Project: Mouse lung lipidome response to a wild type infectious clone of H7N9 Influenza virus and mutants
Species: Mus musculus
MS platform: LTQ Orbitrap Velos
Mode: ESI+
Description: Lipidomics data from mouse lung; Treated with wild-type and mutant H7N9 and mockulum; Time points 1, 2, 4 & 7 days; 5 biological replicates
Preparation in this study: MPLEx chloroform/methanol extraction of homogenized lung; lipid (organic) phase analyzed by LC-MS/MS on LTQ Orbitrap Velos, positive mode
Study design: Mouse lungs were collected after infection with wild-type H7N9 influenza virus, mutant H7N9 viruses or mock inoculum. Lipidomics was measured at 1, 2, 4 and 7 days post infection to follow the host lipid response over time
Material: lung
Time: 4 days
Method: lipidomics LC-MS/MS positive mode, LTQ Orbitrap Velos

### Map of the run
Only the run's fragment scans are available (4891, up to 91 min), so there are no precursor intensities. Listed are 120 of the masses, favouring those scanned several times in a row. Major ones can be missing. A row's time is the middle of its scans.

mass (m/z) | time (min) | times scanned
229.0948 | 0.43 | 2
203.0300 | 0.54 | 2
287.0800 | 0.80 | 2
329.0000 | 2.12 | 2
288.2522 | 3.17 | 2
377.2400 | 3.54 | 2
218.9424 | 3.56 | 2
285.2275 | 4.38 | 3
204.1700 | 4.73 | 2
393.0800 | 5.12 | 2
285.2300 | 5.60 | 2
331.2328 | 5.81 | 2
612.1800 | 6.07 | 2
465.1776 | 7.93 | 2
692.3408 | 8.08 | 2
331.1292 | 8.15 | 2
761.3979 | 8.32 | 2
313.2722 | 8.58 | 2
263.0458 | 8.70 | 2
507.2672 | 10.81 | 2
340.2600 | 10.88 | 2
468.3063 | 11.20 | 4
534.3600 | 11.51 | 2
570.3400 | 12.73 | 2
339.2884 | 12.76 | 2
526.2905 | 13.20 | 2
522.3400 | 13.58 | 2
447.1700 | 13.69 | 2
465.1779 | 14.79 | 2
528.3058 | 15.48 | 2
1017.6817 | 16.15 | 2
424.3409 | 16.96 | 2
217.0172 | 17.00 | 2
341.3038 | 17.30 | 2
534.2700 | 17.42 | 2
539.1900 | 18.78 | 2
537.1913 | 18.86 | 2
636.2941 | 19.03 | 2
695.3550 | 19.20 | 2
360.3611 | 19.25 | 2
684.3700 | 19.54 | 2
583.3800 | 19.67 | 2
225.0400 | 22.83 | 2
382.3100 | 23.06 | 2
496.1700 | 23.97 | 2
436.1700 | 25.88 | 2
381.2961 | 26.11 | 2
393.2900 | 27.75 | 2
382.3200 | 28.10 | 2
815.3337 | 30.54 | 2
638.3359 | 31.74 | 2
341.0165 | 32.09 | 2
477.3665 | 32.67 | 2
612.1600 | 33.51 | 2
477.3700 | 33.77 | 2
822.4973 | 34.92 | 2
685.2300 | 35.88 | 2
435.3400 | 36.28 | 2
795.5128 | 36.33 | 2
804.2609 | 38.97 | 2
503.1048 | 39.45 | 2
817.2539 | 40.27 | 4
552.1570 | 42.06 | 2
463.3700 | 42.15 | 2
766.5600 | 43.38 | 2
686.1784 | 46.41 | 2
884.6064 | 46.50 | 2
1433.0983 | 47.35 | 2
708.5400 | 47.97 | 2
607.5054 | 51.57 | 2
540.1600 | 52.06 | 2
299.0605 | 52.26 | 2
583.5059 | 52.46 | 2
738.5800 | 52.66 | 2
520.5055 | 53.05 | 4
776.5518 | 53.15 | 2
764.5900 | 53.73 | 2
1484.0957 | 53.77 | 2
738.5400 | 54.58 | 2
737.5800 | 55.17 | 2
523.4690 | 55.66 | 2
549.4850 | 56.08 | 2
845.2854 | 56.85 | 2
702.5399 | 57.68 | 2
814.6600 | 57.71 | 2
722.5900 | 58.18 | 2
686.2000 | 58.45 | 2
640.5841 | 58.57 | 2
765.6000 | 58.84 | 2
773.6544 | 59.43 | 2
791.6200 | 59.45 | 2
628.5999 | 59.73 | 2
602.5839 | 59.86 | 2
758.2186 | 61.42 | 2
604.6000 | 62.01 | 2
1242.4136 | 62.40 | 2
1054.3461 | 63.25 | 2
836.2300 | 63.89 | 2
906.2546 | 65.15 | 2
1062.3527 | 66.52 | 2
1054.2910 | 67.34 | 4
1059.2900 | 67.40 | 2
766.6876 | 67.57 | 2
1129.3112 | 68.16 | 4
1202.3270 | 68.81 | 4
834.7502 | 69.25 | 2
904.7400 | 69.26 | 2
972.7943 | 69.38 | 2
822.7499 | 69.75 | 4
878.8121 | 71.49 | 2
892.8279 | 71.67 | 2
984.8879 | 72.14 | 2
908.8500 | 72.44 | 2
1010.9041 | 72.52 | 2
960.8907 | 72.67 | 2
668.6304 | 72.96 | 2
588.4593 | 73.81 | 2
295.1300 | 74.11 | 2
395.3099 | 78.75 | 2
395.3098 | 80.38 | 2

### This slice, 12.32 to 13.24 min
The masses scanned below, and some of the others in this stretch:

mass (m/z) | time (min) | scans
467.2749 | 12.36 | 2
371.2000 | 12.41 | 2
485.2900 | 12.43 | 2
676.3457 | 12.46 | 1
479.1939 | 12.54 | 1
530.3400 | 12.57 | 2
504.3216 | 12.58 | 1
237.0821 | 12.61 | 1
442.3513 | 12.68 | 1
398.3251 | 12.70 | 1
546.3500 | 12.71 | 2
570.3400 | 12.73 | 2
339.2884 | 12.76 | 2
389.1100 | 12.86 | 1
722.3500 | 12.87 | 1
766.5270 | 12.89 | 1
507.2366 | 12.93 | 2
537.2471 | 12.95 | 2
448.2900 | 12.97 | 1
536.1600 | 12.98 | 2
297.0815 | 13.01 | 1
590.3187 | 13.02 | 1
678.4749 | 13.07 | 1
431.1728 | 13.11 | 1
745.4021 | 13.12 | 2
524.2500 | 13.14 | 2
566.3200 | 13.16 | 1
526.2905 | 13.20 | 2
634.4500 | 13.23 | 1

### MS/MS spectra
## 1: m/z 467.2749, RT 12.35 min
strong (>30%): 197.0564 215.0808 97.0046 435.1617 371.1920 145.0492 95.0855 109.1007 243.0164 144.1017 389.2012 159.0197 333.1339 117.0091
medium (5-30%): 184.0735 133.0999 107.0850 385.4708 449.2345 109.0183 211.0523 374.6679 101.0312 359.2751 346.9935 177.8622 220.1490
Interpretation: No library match. Formula: undetermined. Small ions: 145.0492 C6H9O4+, 144.1017 C7H14NO2+, 109.1007 C8H13+, 107.0850 C8H11+, 95.0855 C7H11+.

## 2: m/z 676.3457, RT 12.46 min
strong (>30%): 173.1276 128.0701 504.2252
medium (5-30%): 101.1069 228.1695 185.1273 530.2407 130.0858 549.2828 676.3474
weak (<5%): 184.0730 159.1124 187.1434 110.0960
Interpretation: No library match. Formula: undetermined. Small ions: 130.0858 C6H12NO2+, 128.0701 C6H10NO2+, 101.1069 C5H13N2+.

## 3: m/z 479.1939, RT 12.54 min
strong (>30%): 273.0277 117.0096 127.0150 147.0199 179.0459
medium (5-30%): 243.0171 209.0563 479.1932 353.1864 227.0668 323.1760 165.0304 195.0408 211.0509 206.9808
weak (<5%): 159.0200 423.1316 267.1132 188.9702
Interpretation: Likely formula C21H36O8P2 ([M+H]+, ion C21H37O8P2+). Estimated probability 0.81.
Assigned peaks: 127.0150 C2H8O4P+; 147.0199 C5H8O3P+; 159.0200 C6H8O3P+; 165.0304 C5H10O4P+; 179.0459 C6H12O4P+; 195.0408 C6H12O5P+; 206.9808 C2H9O7P2+; 209.0563 C7H14O5P+; 211.0509 C10H12O3P+; 243.0171 C6H13O6P2+; 273.0277 C7H15O7P2+; 323.1760 C18H28O3P+; 353.1864 C19H30O4P+; 479.1932 precursor
Candidates for C21H36O8P2 [M+H]+, with the chance of each: COP(=O)(OC)OCC1(CO)COP(Oc2ccc(C(C)(C)C)cc2C(C)(C)C)OC1 (in silico): 0.13; none of these: 0.87

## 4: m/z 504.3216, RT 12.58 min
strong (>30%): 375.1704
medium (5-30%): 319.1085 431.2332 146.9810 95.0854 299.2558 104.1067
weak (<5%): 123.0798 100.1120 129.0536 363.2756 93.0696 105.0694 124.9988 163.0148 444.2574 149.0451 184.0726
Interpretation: Tentative composition C29H47NO4P+. Estimated probability 0.79.
Assigned peaks: 95.0854 C7H11+; 100.1120 C6H14N+; 104.1067 C5H14NO+; 123.0798 C8H11O+; 319.1085 C17H20O4P+; 375.1704 C21H28O4P+; 431.2332 C25H36O4P+ loss of C4H11N

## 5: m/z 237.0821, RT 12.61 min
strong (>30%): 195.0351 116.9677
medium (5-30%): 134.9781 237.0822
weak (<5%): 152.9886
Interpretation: Likely inorganic or metal-containing ion. Estimated probability 0.93.

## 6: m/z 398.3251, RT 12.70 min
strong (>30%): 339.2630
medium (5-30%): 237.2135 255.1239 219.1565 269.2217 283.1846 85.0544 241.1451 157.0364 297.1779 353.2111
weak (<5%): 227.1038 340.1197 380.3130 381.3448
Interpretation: Tentative composition C23H44NO4+. This scan alone may not settle the call. Much of the strong signal is not assigned to this ion.

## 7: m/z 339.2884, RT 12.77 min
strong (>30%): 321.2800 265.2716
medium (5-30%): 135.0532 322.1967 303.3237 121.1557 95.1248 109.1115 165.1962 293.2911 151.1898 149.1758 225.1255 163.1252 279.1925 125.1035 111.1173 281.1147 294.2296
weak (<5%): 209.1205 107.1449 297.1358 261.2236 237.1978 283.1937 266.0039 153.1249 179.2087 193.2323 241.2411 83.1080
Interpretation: Ion formula C21H39O3+; adduct and structure open. This scan alone may not settle the call.

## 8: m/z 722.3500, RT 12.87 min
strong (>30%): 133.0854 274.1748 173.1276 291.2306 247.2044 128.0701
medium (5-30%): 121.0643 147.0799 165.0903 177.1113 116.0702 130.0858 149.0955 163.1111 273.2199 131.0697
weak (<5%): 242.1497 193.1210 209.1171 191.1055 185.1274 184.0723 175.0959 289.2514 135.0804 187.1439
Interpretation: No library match. Formula: undetermined. Small ions: 163.1111 C11H15O+, 149.0955 C10H13O+, 133.0854 C6H13O3+, 131.0697 C6H11O3+, 130.0858 C6H12NO2+, 128.0701 C6H10NO2+, 121.0643 C8H9O+, 116.0702 C5H10NO2+. Commonly read as 133.0854 (polyethylene glycol unit), though other structures fit.

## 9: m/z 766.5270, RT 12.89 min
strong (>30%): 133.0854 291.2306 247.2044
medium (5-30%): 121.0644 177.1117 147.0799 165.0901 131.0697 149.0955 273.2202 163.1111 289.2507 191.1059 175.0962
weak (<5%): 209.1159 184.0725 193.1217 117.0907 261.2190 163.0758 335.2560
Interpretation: [M+NH4]+ of C39H72O13; a weak lead is CCCCCCCCCc1ccc(OCCOCCOCCOCCOCCOCCOCCOCCOCCOCCOCCOCCO)cc1 or something close to it. Estimated probability 0.53. Likely class: Phenol ethers.
Assigned peaks: 121.0644 C8H9O+; 131.0697 C6H11O3+; 133.0854 C6H13O3+; 147.0799 C10H11O+; 149.0955 C10H13O+; 163.1111 C11H15O+; 165.0901 C10H13O2+; 175.0962 C8H15O4+; 177.1117 C8H17O4+; 191.1059 C12H15O2+; 209.1159 C12H17O3+; 247.2044 C17H27O+; 273.2202 C19H29O+; 289.2507 C20H33O+; 291.2306 C19H31O2+
Candidates for C39H72O13 [M+NH4]+, with the chance of each: CCCCCCCCCc1ccc(OCCOCCOCCOCCOCCOCCOCCOCCOCCOCCOCCOCCO)cc1: 0.29; CCC(C)CCC(CC)c1ccc(OCCOCCOCCOCCOCCOCCOCCOCCOCCOCCOCCOCCO)cc1: 0.04; CCCCCCC(C)(C)c1ccc(OCCOCCOCCOCCOCCOCCOCCOCCOCCOCCOCCOCCO)cc1: 0.03; none of these: 0.64

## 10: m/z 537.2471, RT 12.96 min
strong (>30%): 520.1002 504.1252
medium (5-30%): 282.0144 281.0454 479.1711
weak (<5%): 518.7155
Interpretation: Likely siloxane background ion. This scan alone may not settle the call. Estimated probability 0.93.

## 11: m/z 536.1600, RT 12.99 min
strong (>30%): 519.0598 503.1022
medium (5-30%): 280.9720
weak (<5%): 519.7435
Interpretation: Likely siloxane background ion. This scan alone may not settle the call. Estimated probability 0.93.

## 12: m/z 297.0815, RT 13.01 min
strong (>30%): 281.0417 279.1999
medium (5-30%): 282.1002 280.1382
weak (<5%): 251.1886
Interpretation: Likely siloxane background ion. This scan alone may not settle the call. Estimated probability 0.93.

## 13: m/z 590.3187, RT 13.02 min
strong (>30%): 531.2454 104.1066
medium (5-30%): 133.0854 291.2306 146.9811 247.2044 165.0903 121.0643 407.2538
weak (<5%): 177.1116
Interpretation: Probably LPC 22:6, C30H50NO7P, as [M+Na]+. Estimated probability 0.78.
Assigned peaks: 104.1066 C5H14NO+; 121.0643 C8H9O+; 146.9811 C2H5NaO4P+; 165.0903 C10H13O2+; 247.2044 C17H27O+; 291.2306 C19H31O2+; 531.2454 C27H41NaO7P+ loss of C3H9N

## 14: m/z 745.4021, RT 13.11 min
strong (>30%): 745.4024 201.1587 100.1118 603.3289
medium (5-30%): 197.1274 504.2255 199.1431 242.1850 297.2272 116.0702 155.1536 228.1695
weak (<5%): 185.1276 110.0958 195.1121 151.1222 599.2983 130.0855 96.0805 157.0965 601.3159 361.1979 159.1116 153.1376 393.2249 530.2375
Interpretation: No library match. Formula: undetermined. Small ions: 157.0965 C7H13N2O2+, 155.1536 C9H19N2+, 151.1222 C9H15N2+, 116.0702 C5H10NO2+, 110.0958 C7H12N+, 100.1118 C6H14N+, 96.0805 C6H10N+.

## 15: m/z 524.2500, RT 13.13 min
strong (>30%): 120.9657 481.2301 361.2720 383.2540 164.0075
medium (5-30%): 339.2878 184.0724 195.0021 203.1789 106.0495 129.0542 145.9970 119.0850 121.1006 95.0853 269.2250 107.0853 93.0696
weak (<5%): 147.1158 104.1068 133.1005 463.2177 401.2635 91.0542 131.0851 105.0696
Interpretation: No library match. Formula: undetermined. Small ions: 129.0542 C6H9O3+, 121.1006 C9H13+, 119.0850 C9H11+, 107.0853 C8H11+, 106.0495 C3H8NO3+, 95.0853 C7H11+, 93.0696 C7H9+.

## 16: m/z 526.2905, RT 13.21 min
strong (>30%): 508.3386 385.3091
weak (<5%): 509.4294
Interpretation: Ion formula C27H45NO7P+; adduct and structure open. This scan alone may not settle the call. Much of the strong signal is not assigned to this ion.

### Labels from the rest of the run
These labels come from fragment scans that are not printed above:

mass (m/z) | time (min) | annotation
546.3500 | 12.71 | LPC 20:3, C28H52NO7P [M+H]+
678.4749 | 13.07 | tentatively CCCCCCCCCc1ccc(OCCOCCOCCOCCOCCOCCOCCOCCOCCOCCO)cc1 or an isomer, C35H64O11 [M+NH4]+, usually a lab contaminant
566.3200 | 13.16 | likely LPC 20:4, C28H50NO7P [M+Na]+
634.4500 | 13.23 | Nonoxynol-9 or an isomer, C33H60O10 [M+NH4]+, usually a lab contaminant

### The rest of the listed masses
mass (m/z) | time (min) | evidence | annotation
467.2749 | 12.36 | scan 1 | unknown
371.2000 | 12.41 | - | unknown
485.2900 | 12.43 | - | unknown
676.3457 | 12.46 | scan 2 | unknown
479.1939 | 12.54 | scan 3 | probably C21H36O8P2 [M+H]+
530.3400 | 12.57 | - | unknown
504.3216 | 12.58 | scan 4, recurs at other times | tentatively C29H47NO4P+ (perhaps background, or a peak's tail)
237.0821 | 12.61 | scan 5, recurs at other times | probably an inorganic or metal-containing ion (perhaps background, or a peak's tail)
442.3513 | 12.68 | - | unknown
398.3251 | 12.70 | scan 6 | tentatively C23H44NO4+ (the spectrum may be mixed)
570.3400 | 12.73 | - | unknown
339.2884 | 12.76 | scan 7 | probably C21H39O3+
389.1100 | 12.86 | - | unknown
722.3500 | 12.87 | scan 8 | unknown
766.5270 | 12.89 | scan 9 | tentatively CCCCCCCCCc1ccc(OCCOCCOCCOCCOCCOCCOCCOCCOCCOCCOCCOCCO)cc1 or an isomer, C39H72O13 [M+NH4]+, usually a lab contaminant
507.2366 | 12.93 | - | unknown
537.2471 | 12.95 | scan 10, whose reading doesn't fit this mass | unknown
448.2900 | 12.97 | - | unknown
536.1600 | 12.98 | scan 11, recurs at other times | probably a siloxane background ion (perhaps background, or a peak's tail)
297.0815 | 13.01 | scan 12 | probably a siloxane background ion
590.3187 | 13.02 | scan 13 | likely LPC 22:6, C30H50NO7P [M+Na]+
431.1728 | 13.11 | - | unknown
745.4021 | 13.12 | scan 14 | unknown
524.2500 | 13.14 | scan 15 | unknown
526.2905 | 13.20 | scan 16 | probably C27H45NO7P+ (the spectrum may be mixed)